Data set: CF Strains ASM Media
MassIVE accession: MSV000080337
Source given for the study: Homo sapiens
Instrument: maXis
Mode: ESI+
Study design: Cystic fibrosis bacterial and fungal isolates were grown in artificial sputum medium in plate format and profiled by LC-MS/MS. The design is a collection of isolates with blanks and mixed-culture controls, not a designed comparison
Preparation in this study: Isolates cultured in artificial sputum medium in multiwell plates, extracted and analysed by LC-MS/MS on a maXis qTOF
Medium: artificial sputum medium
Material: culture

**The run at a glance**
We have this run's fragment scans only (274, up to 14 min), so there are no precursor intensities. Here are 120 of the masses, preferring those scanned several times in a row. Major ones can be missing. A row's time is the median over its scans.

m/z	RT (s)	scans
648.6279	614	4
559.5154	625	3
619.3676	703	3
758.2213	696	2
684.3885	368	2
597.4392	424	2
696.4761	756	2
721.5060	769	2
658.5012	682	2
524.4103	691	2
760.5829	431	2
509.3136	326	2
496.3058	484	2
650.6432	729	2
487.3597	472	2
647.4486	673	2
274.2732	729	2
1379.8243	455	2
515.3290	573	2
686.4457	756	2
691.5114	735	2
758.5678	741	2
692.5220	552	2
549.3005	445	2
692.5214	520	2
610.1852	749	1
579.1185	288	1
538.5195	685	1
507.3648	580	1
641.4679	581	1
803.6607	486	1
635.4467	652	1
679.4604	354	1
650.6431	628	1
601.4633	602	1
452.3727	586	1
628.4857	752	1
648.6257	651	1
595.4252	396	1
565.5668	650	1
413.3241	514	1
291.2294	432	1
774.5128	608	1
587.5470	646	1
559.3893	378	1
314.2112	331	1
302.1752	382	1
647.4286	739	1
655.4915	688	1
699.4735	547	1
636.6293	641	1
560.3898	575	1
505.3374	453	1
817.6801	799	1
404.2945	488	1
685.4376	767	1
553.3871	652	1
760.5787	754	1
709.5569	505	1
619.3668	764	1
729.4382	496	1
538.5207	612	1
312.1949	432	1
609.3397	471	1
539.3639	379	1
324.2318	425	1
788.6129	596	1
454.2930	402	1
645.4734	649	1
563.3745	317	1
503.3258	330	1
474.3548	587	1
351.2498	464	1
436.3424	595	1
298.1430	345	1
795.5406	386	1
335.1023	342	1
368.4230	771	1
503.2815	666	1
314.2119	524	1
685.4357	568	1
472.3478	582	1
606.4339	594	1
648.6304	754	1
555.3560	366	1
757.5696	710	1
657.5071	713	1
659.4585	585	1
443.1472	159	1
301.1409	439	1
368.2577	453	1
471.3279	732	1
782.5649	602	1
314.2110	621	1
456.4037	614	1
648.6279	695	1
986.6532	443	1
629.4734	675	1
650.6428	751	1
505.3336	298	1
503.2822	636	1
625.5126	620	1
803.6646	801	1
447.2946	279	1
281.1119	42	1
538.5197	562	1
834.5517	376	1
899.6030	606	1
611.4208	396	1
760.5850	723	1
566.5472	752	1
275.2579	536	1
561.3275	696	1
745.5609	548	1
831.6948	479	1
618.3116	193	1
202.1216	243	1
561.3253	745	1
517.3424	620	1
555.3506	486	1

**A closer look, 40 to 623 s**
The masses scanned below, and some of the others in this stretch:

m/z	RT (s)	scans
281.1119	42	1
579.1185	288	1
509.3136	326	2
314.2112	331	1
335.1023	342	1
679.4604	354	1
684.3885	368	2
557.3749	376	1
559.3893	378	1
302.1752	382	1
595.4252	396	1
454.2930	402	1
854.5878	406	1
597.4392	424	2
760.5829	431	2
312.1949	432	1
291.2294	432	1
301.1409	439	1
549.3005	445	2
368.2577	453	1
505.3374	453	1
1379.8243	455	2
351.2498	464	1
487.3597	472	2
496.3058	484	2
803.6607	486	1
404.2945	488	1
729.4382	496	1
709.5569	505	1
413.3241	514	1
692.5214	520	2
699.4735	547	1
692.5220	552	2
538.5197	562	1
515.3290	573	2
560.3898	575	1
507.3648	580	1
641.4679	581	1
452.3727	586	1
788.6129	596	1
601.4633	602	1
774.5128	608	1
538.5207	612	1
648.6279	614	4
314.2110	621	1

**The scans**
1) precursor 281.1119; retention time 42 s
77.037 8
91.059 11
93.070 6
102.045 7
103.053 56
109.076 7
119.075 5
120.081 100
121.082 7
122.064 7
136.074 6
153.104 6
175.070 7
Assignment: Likely formula C13H16N2O5 ([M+H]+, ion C13H17N2O5+). (p = 0.96). Class: Carboxylic acids and derivatives.
Candidates for C13H16N2O5 [M+H]+, with the chance of each: H-phe-asp-oh, NC(Cc1ccccc1)C(=O)NC(CC(=O)O)C(=O)O 23%; Asp-Phe, NC(CC(=O)O)C(=O)NC(Cc1ccccc1)C(=O)O 4%; CC(NC(=O)NC(Cc1ccccc1)C(=O)O)C(=O)O (in silico) 3%; something else 70%
Peak formulas, by exact mass: 93.070 C7H9+ loss of C6H8N2O5; 103.053 C8H7+ loss of C5H10N2O5; 109.076 C6H9N2+ loss of C7H8O5; 120.081 C8H10N+ loss of C5H7NO5; 175.070 C6H11N2O4+ loss of C7H6O

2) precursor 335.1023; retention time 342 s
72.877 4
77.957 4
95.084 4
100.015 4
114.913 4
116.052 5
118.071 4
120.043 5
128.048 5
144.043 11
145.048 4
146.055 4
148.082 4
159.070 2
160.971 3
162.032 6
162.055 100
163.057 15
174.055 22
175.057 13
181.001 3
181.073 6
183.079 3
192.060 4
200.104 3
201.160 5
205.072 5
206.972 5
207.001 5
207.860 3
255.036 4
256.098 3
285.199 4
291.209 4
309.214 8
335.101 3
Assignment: Likely formula C19H14N2O4 ([M+H]+, ion C19H15N2O4+). (p = 0.89).
Candidates for C19H14N2O4 [M+H]+, with the chance of each: O=c1[nH]c2ccccc2c(O)c1Cc1c(O)c2ccccc2[nH]c1=O 55%; something else 45%
Peak formulas, by exact mass: 162.055 C9H8NO2+ loss of C10H7NO2; 174.055 C10H8NO2+ loss of C9H7NO2; 335.101 precursor

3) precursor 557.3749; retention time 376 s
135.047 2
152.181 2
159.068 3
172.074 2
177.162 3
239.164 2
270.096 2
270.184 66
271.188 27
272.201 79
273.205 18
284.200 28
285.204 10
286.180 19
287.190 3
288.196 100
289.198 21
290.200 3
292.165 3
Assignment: Candidate ion formulas, none certain: C26H58N2O6PS+ 0.10. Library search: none.

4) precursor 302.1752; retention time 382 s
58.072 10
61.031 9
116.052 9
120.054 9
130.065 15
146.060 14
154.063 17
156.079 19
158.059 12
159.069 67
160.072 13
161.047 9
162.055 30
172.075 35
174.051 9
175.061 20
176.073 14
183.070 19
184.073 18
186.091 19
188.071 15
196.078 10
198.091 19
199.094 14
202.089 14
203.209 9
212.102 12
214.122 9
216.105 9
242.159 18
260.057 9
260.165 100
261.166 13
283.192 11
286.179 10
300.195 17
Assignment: Likely formula C18H23NO3 ([M+H]+, ion C18H24NO3+). (p = 0.98). Class: Quinolines and derivatives.
Candidates for C18H23NO3 [M+H]+, with the chance of each: CCCCCCCc1cc(=O)c2ccccc2n1OC(C)=O (in silico) 13%; CC(=O)CCCCCCCc1cc(=O)c2ccccc2n1O (in silico) 3%; something else 84%
Peak formulas, by exact mass: 130.065 C9H8N+ loss of C9H16O3; 146.060 C9H8NO+ loss of C9H16O2; 158.059 C10H8NO+ loss of C8H16O2; 162.055 C9H8NO2+ loss of C9H16O; 172.075 C11H10NO+ loss of C7H14O2; 186.091 C12H12NO+ loss of C6H12O2; 188.071 C11H10NO2+ loss of C7H14O; 198.091 C13H12NO+ loss of C5H12O2; 214.122 C14H16NO+ loss of C4H8O2; 260.165 C16H22NO2+ loss of C2H2O

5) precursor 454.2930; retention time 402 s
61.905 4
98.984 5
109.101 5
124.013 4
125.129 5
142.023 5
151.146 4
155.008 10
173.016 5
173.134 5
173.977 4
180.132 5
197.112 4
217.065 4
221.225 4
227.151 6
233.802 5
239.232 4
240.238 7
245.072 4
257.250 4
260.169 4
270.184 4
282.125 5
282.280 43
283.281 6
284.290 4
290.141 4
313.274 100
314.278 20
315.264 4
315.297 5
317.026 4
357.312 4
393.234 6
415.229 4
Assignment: Level 3: LPE 16:0 | C21H44NO7P | [M+H]+.
Peak formulas, by exact mass: 98.984 H4O4P+; 109.101 C8H13+; 221.225 C16H29+; 282.280 C18H36NO+ loss of C3H9O6P; 313.274 C19H37O3+ loss of C2H8NO4P

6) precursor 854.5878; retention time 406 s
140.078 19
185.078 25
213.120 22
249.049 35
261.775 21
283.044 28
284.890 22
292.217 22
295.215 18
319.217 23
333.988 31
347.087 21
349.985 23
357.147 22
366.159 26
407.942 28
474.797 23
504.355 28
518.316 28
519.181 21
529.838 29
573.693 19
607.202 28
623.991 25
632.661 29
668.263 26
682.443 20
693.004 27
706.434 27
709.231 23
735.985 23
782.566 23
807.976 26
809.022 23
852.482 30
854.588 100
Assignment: Best ion formula, uncertain: C45H86NNaO10P+. This ion alone may not settle the call.

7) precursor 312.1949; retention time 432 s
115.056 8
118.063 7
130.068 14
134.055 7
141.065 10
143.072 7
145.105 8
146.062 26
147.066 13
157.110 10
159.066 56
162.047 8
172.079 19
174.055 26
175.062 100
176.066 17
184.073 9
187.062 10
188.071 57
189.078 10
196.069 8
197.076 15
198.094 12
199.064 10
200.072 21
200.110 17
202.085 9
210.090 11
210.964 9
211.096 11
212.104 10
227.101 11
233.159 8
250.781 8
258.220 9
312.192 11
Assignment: Best ion formula, uncertain: C20H26NO2+. This spectrum alone may not be enough to confirm it. (p = 0.53).
Peak formulas, by exact mass: 174.055 C10H8NO2+ loss of C10H18; 188.071 C11H10NO2+ loss of C9H16; 200.072 C12H10NO2+ loss of C8H16; 202.085 C12H12NO2+ loss of C8H14; 210.090 C14H12NO+ loss of C6H14O

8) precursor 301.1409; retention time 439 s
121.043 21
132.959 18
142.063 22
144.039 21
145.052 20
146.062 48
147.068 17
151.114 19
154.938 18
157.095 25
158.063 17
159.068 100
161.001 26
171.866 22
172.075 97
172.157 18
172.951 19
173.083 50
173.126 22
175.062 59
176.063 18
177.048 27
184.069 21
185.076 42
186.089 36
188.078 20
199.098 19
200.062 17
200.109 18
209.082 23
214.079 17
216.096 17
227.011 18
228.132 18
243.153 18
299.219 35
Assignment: Ion formula C16H22NaO4+; adduct and structure open. This ion alone may not settle the call. Much of the strong signal is not assigned to this ion.

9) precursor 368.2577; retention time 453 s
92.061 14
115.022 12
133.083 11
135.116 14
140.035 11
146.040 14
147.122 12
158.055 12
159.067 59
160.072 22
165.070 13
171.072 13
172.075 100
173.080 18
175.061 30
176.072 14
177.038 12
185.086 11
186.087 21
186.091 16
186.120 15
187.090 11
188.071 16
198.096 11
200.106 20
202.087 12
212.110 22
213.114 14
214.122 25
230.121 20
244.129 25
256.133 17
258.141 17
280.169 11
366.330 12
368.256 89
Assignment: Best ion formula, uncertain: C24H34NO2+. (p = 0.83).
Peak formulas, by exact mass: 135.116 C10H15+; 165.070 C13H9+; 172.075 C11H10NO+ loss of C13H24O; 176.072 C10H10NO2+ loss of C14H24; 186.091 C12H12NO+ loss of C12H22O; 188.071 C11H10NO2+ loss of C13H24; 200.106 C13H14NO+ loss of C11H20O; 202.087 C12H12NO2+ loss of C12H22; 214.122 C14H16NO+ loss of C10H18O; 256.133 C16H18NO2+ loss of C8H16; 280.169 C19H22NO+ loss of C5H12O; 368.256 precursor

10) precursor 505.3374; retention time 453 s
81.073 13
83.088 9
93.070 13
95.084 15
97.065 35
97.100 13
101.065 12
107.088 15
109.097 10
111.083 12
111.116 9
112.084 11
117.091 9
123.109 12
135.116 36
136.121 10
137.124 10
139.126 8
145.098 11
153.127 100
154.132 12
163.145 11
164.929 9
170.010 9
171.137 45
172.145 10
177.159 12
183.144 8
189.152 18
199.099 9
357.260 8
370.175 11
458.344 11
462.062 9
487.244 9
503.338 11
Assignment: [M+H]+ of C26H48O9; a weak lead is Rha-C10-C10, CCCCCCCC(CC(=O)O)OC(=O)CC(CCCCCCC)OC1OC(C)C(O)C(O)C1O or something close to it. (p = 0.58). Class: Fatty Acyls.
Candidates for C26H48O9 [M+H]+, with the chance of each: Rha-C10-C10, CCCCCCCC(CC(=O)O)OC(=O)CC(CCCCCCC)OC1OC(C)C(O)C(O)C1O 41%; CCCCCCCCCCCC(CC(=O)OC(CCC)CC(=O)O)OC1OC(C)C(O)C(O)C1O 6%; CCCCCCCCCCCC(CC(=O)O)OC(=O)CC(CCC)OC1OC(C)C(O)C(O)C1O 3%; something else 50%
Peak formulas, by exact mass: 93.070 C7H9+; 97.065 C6H9O+; 97.100 C7H13+; 111.116 C8H15+; 117.091 C6H13O2+; 135.116 C10H15+; 153.127 C10H17O+; 171.137 C10H19O2+

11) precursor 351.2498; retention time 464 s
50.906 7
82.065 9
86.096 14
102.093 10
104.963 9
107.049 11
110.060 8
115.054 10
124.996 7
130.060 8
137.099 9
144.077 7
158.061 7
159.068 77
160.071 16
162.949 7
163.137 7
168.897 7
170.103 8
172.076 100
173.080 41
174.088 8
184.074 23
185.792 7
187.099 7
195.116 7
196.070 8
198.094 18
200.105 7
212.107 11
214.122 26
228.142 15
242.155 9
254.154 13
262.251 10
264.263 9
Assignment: Fragments with one fitting formula: 115.054 C9H7+, 86.096 C5H12N+. No formula scored well. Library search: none.

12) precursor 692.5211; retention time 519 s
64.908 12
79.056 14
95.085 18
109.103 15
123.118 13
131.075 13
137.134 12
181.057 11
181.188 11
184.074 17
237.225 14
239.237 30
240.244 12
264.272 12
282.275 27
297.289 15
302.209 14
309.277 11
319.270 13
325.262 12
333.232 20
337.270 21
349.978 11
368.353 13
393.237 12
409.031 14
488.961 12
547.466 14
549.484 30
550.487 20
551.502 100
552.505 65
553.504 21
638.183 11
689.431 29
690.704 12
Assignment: Ion formula C37H75NO8P+; adduct and structure open. (p = 0.97). Class: Glycerophospholipids.
Peak formulas, by exact mass: 95.085 C7H11+; 123.118 C9H15+; 137.134 C10H17+; 239.237 C16H31O+; 309.277 C20H37O2+; 368.353 C23H46NO2+; 551.502 C35H67O4+ loss of C2H8NO4P

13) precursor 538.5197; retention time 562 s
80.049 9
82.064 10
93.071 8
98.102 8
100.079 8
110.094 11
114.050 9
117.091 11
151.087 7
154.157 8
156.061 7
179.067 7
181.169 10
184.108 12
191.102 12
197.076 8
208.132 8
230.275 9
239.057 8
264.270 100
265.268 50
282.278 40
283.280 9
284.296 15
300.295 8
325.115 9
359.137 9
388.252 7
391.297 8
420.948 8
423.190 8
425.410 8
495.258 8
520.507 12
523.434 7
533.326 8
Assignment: ceramide; Cer 18:1;O2/16:0; C34H67NO3; [M+H]+.
Peak formulas, by exact mass: 80.049 C5H6N+; 82.064 C5H8N+; 93.071 C7H9+; 117.091 C6H13O2+; 264.270 C18H34N+; 282.278 C18H36NO+; 284.296 C18H38NO+; 520.507 C34H66NO2+ loss of H2O

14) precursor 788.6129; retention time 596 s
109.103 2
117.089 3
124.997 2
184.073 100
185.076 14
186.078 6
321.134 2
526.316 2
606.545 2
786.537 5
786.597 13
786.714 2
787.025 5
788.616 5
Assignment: Level 3: PC 36:1 | C44H86NO8P | [M+H]+. Only the total of carbons and double bonds is known.
Peak formulas, by exact mass: 184.073 C5H15NO4P+; 788.616 precursor

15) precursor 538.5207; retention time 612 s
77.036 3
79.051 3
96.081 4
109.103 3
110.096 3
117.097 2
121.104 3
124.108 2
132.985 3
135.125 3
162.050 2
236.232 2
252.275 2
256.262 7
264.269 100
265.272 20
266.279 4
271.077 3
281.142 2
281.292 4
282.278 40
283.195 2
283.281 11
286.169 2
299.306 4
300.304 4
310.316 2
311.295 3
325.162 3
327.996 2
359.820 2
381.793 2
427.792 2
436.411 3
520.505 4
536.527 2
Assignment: Lipid: Cer 18:1;O2/16:0 (C34H67NO3, [M+H]+).
Peak formulas, by exact mass: 256.262 C16H34NO+; 264.269 C18H34N+; 282.278 C18H36NO+; 520.505 C34H66NO2+ loss of H2O

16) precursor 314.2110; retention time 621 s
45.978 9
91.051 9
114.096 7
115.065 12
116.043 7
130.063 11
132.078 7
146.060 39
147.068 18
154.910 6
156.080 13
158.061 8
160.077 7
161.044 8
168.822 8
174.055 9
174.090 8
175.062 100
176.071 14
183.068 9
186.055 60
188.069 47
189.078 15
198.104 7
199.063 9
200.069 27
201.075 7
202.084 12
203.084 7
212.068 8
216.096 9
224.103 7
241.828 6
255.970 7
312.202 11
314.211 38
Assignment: Likely formula C20H27NO2 ([M+H]+, ion C20H28NO2+). (p = 0.97). Class: Quinolines and derivatives.
Candidates for C20H27NO2 [M+H]+, with the chance of each: CCCCCCCCC=CCc1[nH]c2ccccc2c(=O)c1O (in silico) 13%; 1-hydroxy-2-[(Z)-undec-4-enyl]quinolin-4-one, CCCCCCC=CCCCc1cc(=O)c2ccccc2n1O 5%; something else 82%
Peak formulas, by exact mass: 146.060 C9H8NO+ loss of C11H20O; 156.080 C11H10N+ loss of C9H18O2; 158.061 C10H8NO+ loss of C10H20O; 160.077 C10H10NO+ loss of C10H18O; 174.055 C10H8NO2+ loss of C10H20; 174.090 C11H12NO+ loss of C9H16O; 176.071 C10H10NO2+ loss of C10H18; 186.055 C11H8NO2+ loss of C9H20; 188.069 C11H10NO2+ loss of C9H18; 314.211 precursor

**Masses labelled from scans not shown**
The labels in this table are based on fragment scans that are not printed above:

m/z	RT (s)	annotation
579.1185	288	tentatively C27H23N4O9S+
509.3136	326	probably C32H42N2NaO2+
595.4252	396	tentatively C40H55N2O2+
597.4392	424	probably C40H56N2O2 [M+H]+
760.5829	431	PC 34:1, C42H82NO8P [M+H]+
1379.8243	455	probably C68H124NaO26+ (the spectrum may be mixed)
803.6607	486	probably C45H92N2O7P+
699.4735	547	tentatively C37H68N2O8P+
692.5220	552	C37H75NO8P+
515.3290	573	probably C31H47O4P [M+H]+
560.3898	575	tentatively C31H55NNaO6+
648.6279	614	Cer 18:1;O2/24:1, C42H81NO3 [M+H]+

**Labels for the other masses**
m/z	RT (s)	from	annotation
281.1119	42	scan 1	probably C13H16N2O5 [M+H]+
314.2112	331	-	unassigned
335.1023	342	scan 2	probably C19H14N2O4 [M+H]+
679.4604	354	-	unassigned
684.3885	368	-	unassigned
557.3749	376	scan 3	unassigned
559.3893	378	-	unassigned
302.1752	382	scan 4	probably C18H23NO3 [M+H]+
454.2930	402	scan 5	LPE 16:0, C21H44NO7P [M+H]+
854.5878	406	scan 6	tentatively C45H86NNaO10P+
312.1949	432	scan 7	tentatively C20H26NO2+
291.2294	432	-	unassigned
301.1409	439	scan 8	probably C16H22NaO4+ (the spectrum may be mixed)
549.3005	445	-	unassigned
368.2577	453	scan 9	tentatively C24H34NO2+
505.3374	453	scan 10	tentatively Rha-C10-C10 or an isomer, C26H48O9 [M+H]+
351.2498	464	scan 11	unassigned
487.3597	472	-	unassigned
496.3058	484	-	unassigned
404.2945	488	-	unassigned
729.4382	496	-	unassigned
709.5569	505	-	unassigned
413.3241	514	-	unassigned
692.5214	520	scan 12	C37H75NO8P+
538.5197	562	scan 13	Cer 18:1;O2/16:0, C34H67NO3 [M+H]+
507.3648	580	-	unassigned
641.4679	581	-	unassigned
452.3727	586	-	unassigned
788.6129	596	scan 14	PC 36:1, C44H86NO8P [M+H]+
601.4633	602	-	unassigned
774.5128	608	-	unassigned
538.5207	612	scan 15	Cer 18:1;O2/16:0, C34H67NO3 [M+H]+
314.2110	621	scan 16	probably C20H27NO2 [M+H]+